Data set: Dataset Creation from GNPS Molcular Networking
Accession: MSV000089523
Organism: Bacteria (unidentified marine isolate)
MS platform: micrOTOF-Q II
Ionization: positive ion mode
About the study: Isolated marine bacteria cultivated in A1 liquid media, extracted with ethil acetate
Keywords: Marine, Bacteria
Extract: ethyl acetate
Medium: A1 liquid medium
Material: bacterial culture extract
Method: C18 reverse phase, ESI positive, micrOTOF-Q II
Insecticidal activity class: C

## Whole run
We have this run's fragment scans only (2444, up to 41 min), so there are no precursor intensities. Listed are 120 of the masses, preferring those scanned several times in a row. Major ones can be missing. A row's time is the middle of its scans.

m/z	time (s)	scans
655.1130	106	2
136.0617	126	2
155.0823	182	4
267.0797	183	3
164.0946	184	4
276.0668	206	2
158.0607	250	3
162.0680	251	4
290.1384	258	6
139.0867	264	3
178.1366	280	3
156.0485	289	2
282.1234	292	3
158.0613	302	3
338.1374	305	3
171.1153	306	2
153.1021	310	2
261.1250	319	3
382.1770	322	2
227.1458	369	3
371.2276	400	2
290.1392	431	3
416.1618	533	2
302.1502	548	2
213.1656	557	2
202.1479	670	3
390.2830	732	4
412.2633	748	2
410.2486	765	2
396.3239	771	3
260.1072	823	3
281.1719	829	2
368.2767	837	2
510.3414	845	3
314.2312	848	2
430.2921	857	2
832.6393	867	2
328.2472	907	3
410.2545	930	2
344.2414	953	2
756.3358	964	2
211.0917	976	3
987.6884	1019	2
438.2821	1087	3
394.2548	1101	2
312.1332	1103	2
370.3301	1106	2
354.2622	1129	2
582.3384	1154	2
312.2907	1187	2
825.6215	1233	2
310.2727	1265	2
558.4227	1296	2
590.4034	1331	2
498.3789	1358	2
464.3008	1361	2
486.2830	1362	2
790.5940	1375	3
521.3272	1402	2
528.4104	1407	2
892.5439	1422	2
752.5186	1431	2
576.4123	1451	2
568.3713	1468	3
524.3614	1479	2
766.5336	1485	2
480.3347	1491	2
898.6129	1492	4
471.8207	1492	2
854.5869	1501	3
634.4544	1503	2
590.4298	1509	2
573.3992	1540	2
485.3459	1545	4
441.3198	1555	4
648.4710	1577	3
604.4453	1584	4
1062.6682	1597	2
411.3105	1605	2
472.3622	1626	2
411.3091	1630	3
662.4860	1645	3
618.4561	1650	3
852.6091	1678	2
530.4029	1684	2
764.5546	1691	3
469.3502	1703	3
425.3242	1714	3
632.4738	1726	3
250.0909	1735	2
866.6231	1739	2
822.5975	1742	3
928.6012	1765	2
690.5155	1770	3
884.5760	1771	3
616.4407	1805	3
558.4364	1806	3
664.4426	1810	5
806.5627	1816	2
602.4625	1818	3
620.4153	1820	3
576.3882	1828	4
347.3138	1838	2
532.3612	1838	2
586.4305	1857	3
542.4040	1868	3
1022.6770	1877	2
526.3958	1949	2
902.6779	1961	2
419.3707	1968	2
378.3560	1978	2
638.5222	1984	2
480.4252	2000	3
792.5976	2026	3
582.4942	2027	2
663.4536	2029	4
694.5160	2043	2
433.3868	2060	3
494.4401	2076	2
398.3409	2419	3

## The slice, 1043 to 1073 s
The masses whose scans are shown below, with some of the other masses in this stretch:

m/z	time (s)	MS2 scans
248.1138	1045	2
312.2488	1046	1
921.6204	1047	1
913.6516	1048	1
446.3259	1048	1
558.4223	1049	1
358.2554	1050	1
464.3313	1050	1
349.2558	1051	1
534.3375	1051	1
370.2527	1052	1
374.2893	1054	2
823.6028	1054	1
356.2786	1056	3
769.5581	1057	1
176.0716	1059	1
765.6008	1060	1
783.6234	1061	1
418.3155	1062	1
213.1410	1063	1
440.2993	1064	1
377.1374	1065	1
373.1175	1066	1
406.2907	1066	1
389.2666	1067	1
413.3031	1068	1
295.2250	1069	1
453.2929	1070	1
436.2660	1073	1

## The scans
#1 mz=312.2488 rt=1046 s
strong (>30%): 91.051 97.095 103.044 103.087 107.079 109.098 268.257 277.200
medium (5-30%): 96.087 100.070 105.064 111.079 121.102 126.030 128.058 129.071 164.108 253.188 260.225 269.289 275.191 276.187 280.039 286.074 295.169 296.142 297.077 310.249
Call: Neutral losses: CO2 to 268.257. By mass alone: 121.102 C9H13+, 107.079 C3H11N2O2+, 105.064 C3H9N2O2+, 103.087 C4H11N2O+.

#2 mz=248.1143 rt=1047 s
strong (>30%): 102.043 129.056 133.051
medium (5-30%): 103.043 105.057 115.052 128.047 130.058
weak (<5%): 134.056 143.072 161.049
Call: Not annotated.

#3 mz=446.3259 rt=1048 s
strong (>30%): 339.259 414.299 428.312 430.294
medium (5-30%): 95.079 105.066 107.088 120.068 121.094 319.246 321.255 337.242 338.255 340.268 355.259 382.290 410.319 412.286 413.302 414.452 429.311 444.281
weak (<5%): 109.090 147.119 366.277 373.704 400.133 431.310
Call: The ion is C27H44NO4+.
Peak assignments: 321.255 C24H33+ | 355.259 C24H35O2+ (loss of C3H9NO2) | 366.277 C25H36NO+ | 382.290 C22H40NO4+ (loss of C5H4) | 412.286 C26H38NO3+ | 414.299 C26H40NO3+ (loss of CH4O) | 428.312 C27H42NO3+ (loss of H2O) | 430.294 C26H40NO4+ (loss of CH4)

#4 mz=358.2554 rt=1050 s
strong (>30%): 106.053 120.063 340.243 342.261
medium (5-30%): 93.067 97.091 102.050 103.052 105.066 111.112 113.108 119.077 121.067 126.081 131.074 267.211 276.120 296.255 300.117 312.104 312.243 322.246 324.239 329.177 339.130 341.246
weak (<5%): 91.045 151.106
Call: Neutral losses: H2O to 340.243. By mass alone: 120.063 C4H10NO3+, 113.108 C6H13N2+. Tentative formulas, best first: C15H32N7O3+, score 0.32.

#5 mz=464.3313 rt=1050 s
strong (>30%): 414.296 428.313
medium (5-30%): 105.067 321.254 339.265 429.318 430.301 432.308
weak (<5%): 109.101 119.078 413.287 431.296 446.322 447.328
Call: [M+H]+ of C27H45NO5; a weak lead is CC(CCC(=O)NCCC(=O)O)C1CCC2C3CCC4CC(O)CCC4(C)C3CC(O)C12C or something close to it.
Peak assignments: 321.254 C24H33+ | 339.265 C24H35O+ | 414.296 C26H40NO3+ | 428.313 C27H42NO3+ (loss of 2 H2O) | 432.308 C26H42NO4+ (loss of CH4O)

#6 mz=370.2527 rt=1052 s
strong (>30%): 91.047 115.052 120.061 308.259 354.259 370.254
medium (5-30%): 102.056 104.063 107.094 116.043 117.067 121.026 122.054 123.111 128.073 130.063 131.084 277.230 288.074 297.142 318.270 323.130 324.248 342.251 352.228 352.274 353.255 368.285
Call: Neutral losses: CH2O2 to 324.248. By mass alone: 102.056 C4H8NO2+.

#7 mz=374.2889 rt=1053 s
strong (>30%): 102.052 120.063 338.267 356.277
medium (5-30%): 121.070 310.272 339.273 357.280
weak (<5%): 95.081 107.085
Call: The ion is C20H40NO5+.
Peak assignments: 107.085 C8H11+ | 120.063 C4H10NO3+ | 310.272 C19H36NO2+ (loss of CH2O2 + H2O) | 338.267 C20H36NO3+ (loss of 2 H2O) | 356.277 C20H38NO4+ (loss of H2O)

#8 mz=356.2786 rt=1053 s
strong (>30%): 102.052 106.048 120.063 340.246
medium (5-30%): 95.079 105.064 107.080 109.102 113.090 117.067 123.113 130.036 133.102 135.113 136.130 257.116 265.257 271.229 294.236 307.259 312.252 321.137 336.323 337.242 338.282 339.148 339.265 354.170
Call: Best ion formula, uncertain: C20H38NO4+.
Peak assignments: 106.048 C3H8NO3+ | 109.102 C8H13+ | 120.063 C4H10NO3+ | 133.102 C10H13+ | 312.252 C18H34NO3+ (loss of C2H4O) | 340.246 C19H34NO4+ (loss of CH4)

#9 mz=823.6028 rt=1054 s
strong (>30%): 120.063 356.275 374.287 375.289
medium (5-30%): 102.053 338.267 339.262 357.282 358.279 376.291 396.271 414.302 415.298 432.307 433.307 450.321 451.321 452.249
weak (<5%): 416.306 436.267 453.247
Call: By mass alone: 120.063 C4H10NO3+, 102.053 C4H8NO2+.

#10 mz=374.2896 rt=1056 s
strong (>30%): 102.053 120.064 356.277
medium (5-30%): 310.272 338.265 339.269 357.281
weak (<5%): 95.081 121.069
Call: The ion is C20H40NO5+.
Peak assignments: 102.053 C4H8NO2+ | 120.064 C4H10NO3+ | 310.272 C19H36NO2+ (loss of CH2O2 + H2O) | 338.265 C20H36NO3+ (loss of 2 H2O) | 356.277 C20H38NO4+ (loss of H2O)

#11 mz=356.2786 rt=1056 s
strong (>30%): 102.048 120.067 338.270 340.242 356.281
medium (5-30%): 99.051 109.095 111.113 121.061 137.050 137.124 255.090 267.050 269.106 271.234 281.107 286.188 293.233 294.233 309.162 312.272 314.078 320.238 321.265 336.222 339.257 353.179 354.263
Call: The ion is C20H38NO4+. This ion alone may not settle the call.
Peak assignments: 120.067 C4H10NO3+ | 338.270 C20H36NO3+ (loss of H2O) | 356.281 precursor

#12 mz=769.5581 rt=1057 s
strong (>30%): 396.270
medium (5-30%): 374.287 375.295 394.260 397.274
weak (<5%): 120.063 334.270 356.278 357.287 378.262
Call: C40H78N2NaO10+; most likely C20H39NO5 as [2M+Na]+. No structure assigned. This ion alone may not settle the call.
Peak assignments: 374.287 C20H40NO5+

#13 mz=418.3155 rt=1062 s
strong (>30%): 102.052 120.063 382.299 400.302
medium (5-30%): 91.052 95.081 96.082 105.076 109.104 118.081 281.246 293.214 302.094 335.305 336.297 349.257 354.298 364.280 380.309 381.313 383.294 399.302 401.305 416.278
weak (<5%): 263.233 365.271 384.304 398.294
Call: C22H44NO6+; most likely C22H43NO6 as [M+H]+. No structure assigned.

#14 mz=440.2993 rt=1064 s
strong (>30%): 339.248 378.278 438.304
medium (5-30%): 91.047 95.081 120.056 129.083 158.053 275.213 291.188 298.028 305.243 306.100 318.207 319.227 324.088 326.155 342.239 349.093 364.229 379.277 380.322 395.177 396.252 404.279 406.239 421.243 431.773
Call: Appears at about the same time as scan 13, and the two masses fit one molecule, C22H43NO6, as [M+H]+ there and [M+Na]+ here. That would make the ion C22H43NNaO6+.

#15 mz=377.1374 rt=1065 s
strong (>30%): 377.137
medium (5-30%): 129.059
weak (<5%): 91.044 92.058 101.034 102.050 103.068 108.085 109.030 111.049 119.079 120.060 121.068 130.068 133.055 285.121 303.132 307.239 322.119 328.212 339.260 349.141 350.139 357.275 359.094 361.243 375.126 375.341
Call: Neutral losses: CO to 349.141. By mass alone: 119.079 C4H11N2O2+.

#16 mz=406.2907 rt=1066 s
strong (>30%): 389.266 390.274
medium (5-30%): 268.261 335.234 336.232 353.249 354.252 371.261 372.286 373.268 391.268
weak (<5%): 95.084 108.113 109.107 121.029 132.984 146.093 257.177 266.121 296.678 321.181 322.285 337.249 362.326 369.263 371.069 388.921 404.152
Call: Best ion formula, uncertain: C24H40NO4+. This spectrum alone may not be enough to confirm it.
Peak assignments: 268.261 C17H34NO+ | 335.234 C24H31O+ | 336.232 C23H30NO+ | 353.249 C24H33O2+ (loss of 2 H2O + NH3) | 389.266 C24H37O4+ (loss of NH3)
Ranked candidates for C24H36O4 [M+NH4]+: 3,12-Diketocholanic acid, CC(CCC(=O)O)C1CCC2C3CCC4CC(=O)CCC4(C)C3CC(=O)C12C, p=20% | not listed, p=80%

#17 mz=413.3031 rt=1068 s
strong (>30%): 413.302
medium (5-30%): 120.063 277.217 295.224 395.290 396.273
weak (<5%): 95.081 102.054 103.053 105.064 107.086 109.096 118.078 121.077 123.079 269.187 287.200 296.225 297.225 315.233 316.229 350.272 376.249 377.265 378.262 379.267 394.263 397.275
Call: Best ion formula, uncertain: C22H41N2O5+.
Peak assignments: 102.054 C4H8NO2+ | 103.053 C8H7+ | 105.064 C3H9N2O2+ | 107.086 C8H11+ | 120.063 C4H10NO3+ | 123.079 C8H11O+ | 277.217 C18H29O2+ | 287.200 C19H27O2+ | 315.233 C21H31O2+ | 316.229 C20H30NO2+ | 378.262 C22H36NO4+ (loss of H2O + NH3) | 395.290 C22H39N2O4+ (loss of H2O) | 396.273 C22H38NO5+ (loss of NH3) | 413.302 precursor

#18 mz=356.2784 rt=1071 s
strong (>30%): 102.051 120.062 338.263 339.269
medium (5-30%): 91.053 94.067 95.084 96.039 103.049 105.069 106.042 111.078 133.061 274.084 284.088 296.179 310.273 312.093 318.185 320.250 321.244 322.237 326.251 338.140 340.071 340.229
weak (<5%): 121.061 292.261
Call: C20H38NO4+; most likely C20H37NO4 as [M+H]+. No structure assigned. Some main peaks are unassigned, so the spectrum may be mixed.

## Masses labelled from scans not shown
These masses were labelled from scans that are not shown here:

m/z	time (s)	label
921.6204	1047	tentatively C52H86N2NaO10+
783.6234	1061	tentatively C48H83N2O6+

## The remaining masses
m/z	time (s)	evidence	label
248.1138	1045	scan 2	unknown
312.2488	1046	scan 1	unknown
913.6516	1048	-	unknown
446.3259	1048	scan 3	C27H44NO4+
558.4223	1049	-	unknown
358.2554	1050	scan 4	unknown
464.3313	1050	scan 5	tentatively CC(CCC(=O)NCCC(=O)O)C1CCC2C3CCC4CC(O)CCC4(C)C3CC(O)C12C or an isomer, C27H45NO5 [M+H]+
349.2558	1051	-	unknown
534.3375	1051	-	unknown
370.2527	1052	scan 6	unknown
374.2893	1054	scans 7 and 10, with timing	probably [M+H]+ of the molecule that gives 769.5581 (C20H39NO5)
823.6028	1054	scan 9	unknown
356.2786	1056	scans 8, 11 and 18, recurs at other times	probably C20H37NO4 [M+H]+ (the spectrum may be mixed) (perhaps background, or a peak's tail)
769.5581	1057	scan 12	probably C20H39NO5 [2M+Na]+
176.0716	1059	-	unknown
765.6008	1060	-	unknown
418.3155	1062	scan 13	probably C22H43NO6 [M+H]+
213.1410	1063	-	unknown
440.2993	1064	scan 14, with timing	probably [M+Na]+ of the molecule that gives 418.3155 (C22H43NO6)
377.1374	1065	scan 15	unknown
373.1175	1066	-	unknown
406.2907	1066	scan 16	tentatively C24H40NO4+
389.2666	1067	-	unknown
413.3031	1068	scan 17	tentatively C22H41N2O5+
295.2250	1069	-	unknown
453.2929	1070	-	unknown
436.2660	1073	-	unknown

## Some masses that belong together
- At 1057 s, 2 masses probably come from one molecule, C20H39NO5: 769.5581 [2M+Na]+ and 374.2893 [M+H]+.
- At 1062 s, 2 masses probably come from one molecule, C22H43NO6: 418.3155 [M+H]+ and 440.2993 [M+Na]+.